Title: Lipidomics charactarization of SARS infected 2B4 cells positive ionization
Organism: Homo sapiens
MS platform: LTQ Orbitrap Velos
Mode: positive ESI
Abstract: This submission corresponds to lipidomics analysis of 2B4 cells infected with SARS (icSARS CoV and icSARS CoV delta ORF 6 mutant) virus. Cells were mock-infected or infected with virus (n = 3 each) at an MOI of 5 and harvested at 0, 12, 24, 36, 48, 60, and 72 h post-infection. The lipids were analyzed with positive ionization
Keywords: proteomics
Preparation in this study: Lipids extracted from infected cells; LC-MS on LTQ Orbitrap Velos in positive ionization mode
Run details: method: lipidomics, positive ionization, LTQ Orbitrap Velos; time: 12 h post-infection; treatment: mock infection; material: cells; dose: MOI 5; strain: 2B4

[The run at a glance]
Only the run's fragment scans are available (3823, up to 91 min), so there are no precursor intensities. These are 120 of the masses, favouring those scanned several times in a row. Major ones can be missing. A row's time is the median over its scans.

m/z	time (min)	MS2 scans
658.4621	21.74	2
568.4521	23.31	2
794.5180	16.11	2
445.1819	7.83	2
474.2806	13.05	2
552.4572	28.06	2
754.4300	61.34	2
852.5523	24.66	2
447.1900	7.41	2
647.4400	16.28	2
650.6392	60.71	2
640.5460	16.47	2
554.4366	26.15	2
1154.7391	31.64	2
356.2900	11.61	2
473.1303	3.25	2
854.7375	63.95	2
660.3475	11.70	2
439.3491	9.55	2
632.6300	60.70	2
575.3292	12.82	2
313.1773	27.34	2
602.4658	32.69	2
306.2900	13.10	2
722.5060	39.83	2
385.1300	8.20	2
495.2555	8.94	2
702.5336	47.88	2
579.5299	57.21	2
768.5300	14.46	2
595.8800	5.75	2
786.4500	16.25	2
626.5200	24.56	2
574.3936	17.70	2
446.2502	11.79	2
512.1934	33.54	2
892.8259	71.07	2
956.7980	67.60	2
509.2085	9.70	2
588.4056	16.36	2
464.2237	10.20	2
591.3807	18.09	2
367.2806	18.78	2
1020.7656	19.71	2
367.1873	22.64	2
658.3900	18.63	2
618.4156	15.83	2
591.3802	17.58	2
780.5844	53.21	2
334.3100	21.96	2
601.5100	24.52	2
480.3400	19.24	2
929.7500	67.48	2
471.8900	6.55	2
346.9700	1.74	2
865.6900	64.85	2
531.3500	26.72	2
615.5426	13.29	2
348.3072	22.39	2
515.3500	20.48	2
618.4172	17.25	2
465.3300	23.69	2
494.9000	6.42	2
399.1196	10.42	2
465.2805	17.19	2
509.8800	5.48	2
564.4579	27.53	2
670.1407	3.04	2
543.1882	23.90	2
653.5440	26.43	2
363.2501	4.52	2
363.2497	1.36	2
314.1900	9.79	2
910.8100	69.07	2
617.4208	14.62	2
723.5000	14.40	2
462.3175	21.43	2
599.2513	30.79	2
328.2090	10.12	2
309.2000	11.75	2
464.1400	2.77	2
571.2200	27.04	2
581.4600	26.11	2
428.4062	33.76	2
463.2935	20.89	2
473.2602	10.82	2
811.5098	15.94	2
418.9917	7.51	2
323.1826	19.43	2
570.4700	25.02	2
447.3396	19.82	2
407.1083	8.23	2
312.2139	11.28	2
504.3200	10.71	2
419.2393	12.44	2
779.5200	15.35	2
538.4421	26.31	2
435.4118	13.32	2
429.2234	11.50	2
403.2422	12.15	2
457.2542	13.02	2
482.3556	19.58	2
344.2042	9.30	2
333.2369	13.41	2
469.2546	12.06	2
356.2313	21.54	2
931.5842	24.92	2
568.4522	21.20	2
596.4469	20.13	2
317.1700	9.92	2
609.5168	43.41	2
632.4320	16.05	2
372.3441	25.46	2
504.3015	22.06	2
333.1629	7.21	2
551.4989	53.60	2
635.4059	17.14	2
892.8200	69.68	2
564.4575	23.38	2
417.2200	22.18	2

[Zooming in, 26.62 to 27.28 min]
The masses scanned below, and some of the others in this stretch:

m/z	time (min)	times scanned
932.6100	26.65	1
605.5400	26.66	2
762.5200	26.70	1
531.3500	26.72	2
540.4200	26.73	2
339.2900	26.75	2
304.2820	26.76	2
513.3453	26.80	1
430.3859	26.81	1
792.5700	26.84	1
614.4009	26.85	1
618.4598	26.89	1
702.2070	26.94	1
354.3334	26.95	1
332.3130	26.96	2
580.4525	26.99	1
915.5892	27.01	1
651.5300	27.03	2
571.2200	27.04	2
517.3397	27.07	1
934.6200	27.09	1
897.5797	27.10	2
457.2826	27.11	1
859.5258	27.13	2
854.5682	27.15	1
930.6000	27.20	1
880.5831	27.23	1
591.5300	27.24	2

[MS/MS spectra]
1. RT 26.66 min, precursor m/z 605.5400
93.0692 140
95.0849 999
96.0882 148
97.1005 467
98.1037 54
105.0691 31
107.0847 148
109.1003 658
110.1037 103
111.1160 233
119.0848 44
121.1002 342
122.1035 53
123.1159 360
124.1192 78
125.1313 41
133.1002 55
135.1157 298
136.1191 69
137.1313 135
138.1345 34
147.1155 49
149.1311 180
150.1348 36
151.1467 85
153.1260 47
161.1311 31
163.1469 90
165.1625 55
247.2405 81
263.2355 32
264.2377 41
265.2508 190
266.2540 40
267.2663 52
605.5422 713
Low-mass fragments fit 165.1625 C12H21+, 163.1469 C12H19+, 151.1467 C11H19+, 149.1311 C11H17+, 137.1313 C10H17+, 135.1157 C10H15+, 133.1002 C10H13+, 123.1159 C9H15+, 121.1002 C9H13+, 111.1160 C8H15+, 109.1003 C8H13+, 107.0847 C8H11+, 97.1005 C7H13+, 95.0849 C7H11+, 93.0692 C7H9+. Formula candidates: C34H73N2O6+ 0.19. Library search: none.

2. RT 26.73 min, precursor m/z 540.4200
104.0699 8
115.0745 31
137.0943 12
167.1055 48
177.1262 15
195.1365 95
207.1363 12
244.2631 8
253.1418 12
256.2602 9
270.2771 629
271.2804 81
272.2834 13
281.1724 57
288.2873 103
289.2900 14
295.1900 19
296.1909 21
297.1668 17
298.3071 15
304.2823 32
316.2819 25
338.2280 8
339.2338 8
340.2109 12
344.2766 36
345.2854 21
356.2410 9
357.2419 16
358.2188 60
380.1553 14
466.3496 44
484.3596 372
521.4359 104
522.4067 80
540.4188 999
Precursor loses C4H8 to 484.3596. Formula candidates: C31H58NO6+ 0.89. Top candidate: [M+H]+ of C31H57NO6. Assuming C31H58NO6+: peaks explained: 484.3596 C27H50NO6+, 466.3496 C27H48NO5+, 358.2188 C18H32NO6+, 344.2766 C19H38NO4+, 304.2823 C17H38NO3+, 288.2873 C17H38NO2+, 281.1724 C16H25O4+, 270.2771 C17H36NO+, 195.1365 C12H19O2+, 167.1055 C10H15O2+, 115.0745 C6H11O2+. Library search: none.

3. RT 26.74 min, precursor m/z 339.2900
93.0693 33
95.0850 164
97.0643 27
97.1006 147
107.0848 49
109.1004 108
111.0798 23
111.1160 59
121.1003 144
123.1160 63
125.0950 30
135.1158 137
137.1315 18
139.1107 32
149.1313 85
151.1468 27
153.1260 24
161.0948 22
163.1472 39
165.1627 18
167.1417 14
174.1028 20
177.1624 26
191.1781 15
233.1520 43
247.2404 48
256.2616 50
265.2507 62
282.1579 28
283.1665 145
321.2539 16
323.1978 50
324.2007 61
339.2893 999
Low-mass fragments fit 167.1417 C11H19O+, 165.1627 C12H21+, 163.1472 C12H19+, 149.1313 C11H17+, 139.1107 C9H15O+, 137.1315 C10H17+, 135.1158 C10H15+, 125.0950 C8H13O+, 123.1160 C9H15+, 121.1003 C9H13+, 111.1160 C8H15+, 111.0798 C7H11O+, 109.1004 C8H13+, 107.0848 C8H11+, 97.1006 C7H13+, 97.0643 C6H9O+, 95.0850 C7H11+, 93.0693 C7H9+. No confident formula. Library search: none.

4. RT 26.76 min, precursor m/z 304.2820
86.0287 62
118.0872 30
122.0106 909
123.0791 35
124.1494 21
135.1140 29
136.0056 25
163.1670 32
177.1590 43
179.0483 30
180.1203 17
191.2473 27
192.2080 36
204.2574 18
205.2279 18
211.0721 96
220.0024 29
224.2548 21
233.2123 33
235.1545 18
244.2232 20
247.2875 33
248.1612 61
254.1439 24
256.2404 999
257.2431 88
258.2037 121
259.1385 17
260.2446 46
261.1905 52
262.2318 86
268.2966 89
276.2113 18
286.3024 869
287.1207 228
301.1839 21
Composition C17H38NO3+; not identified further. A better scan would help confirm this.

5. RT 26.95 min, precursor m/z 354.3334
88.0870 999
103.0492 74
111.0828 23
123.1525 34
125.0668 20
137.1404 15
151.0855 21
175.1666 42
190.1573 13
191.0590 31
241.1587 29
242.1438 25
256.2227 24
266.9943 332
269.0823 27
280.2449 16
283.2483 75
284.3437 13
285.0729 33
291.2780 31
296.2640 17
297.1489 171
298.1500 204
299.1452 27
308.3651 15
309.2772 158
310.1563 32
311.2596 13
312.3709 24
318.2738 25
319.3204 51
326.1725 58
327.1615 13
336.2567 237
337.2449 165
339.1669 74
Best ion formula, uncertain: C22H44NO2+. (p = 0.84).
Assigned peaks:
  309.2772: C20H37O2+ (loss of C2H7N)

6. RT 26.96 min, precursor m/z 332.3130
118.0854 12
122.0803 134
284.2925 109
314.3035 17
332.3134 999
Best ion formula, uncertain: C19H42NO3+. (p = 0.62).
Assigned peaks:
  118.0854: C5H12NO2+
  122.0803: C4H12NO3+
  284.2925: C18H38NO+ (loss of CH4O2)
  314.3035: C19H40NO2+ (loss of H2O)
  332.3134: C19H42NO3+ precursor

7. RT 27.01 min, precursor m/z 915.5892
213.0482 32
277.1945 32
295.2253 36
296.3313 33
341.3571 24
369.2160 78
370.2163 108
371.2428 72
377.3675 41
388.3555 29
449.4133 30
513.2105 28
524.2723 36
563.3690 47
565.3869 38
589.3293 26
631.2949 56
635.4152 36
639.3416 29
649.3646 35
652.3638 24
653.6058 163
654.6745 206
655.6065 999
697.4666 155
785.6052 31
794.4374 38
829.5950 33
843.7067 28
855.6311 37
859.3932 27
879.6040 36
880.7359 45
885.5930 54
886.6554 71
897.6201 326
Best ion formula, uncertain: C49H88O13P+. A better scan would help confirm this.

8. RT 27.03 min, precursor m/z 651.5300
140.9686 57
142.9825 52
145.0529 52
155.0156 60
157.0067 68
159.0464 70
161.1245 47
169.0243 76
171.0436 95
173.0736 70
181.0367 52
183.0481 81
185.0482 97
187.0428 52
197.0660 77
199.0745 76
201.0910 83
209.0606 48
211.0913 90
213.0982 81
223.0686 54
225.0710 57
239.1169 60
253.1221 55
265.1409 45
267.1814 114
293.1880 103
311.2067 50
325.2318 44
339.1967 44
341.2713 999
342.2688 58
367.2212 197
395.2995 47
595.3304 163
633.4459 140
Composition C43H71O4+; not identified further. A better scan would help confirm this.

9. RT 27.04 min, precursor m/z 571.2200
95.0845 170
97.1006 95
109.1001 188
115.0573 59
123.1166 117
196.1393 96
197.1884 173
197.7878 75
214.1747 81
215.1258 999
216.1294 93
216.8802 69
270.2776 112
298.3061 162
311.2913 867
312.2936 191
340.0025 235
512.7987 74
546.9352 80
Low-mass fragments fit 123.1166 C9H15+, 109.1001 C8H13+, 97.1006 C7H13+, 95.0845 C7H11+. No confident formula. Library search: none.

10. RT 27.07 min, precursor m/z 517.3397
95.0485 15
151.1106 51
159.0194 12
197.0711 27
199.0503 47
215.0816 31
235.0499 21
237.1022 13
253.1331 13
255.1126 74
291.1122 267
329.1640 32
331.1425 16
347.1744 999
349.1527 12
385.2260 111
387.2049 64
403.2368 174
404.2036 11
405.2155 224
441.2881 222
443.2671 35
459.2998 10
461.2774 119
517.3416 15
Best ion formula, uncertain: C31H50O4P+. (p = 0.55).
Assigned peaks:
  151.1106: C10H15O+
  199.0503: C9H12O3P+
  255.1126: C13H20O3P+
  291.1122: C16H20O3P+
  347.1744: C20H28O3P+ (loss of C11H22O)
  387.2049: C23H32O3P+ (loss of C8H18O)
  403.2368: C24H36O3P+ (loss of C7H14O)
  405.2155: C23H34O4P+ (loss of C8H16)
  461.2774: C27H42O4P+ (loss of C4H8)
  517.3416: C31H50O4P+ precursor

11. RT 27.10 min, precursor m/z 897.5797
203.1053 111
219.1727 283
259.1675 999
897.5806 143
Best ion formula, uncertain: C49H86O12P+. Another ion of the same compound would help confirm this. (p = 0.54).
Assigned peaks:
  203.1053: C13H15O2+
  219.1727: C15H23O+
  259.1675: C17H23O2+
  897.5806: C49H86O12P+ precursor

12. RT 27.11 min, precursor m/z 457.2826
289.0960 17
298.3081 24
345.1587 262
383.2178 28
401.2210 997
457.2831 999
Likely formula C28H41O3P ([M+H]+, ion C28H42O3P+). (p = 0.71).
Assigned peaks:
  345.1587: C20H26O3P+ (loss of C8H16)
  401.2210: C24H34O3P+ (loss of C4H8)
  457.2831: C28H42O3P+ precursor
Structure candidates for C28H41O3P [M+H]+, most likely first:
  0.27 CC(C)(C)c1cc(C(C)(C)C)c2op(O)oc3c(C(C)(C)C)cc(C(C)(C)C)cc3c2c1
  0.73 something else

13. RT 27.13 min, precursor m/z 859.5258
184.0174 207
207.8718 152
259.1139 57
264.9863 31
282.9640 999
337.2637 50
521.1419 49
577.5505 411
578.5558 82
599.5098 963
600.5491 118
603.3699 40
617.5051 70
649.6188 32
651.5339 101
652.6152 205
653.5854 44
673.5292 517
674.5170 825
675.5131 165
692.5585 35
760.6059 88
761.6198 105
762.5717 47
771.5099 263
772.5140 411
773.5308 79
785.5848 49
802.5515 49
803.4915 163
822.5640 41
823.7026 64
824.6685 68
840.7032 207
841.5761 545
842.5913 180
Best ion formula, uncertain: C43H81NaO13P+. (p = 0.86). Likely class: Glycerophospholipids. A better scan would help confirm this.
Assigned peaks:
  259.1139: C10H20NaO6+
  617.5051: C37H70NaO5+
  651.5339: C36H75O9+
  673.5292: C42H74O4P+

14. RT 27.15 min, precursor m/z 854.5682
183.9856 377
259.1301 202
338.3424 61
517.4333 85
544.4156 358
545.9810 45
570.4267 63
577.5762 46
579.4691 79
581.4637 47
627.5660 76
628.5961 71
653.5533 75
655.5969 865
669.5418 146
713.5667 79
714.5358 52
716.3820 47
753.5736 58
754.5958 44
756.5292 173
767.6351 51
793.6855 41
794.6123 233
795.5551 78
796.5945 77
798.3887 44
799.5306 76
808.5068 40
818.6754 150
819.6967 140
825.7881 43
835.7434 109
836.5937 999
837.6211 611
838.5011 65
Best ion formula, uncertain: C43H85NO13P+.

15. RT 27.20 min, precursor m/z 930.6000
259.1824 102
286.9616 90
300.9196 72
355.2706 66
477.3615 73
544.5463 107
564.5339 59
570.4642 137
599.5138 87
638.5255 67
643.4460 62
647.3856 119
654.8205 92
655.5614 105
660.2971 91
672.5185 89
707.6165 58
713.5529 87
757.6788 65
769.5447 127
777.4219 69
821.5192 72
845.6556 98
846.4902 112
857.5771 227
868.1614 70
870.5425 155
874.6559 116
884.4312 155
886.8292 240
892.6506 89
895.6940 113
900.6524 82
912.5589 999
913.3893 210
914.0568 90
Best ion formula, uncertain: C49H89NO13P+. A better scan would help confirm this. Much of the strong signal is not assigned to this ion.

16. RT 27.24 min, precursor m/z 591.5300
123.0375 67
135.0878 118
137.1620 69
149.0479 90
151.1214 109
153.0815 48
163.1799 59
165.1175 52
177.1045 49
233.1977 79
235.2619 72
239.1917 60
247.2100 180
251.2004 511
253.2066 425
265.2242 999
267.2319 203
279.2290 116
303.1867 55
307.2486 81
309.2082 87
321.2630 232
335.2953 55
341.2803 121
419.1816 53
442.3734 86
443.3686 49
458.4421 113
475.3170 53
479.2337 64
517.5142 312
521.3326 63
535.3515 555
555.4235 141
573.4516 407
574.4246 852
Composition C38H71O4+; not identified further. A better scan would help confirm this.

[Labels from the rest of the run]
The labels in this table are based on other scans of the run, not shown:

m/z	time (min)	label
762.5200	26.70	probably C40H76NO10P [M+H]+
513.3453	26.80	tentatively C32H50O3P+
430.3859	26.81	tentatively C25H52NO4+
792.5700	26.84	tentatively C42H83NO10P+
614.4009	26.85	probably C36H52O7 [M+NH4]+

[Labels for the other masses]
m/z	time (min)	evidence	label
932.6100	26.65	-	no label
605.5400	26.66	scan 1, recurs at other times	no label (perhaps background, or a peak's tail)
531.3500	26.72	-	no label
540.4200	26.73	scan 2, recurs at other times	no label (perhaps background, or a peak's tail)
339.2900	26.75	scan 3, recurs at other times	no label (perhaps background, or a peak's tail)
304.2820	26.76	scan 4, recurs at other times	probably C17H38NO3+ (perhaps background, or a peak's tail)
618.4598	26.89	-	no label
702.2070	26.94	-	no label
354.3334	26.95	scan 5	tentatively C22H44NO2+
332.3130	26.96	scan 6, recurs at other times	tentatively C19H42NO3+ (perhaps background, or a peak's tail)
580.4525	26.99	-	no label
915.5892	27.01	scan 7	tentatively C49H88O13P+
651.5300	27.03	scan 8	probably C43H71O4+
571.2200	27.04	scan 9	no label
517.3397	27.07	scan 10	tentatively C31H50O4P+
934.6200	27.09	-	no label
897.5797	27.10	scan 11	tentatively C49H86O12P+
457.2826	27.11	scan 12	probably C28H41O3P [M+H]+
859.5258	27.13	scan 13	tentatively C43H81NaO13P+
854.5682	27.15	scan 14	tentatively C43H85NO13P+
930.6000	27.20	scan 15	tentatively C49H89NO13P+ (the spectrum may be mixed)
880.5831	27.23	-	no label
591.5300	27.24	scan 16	probably C38H71O4+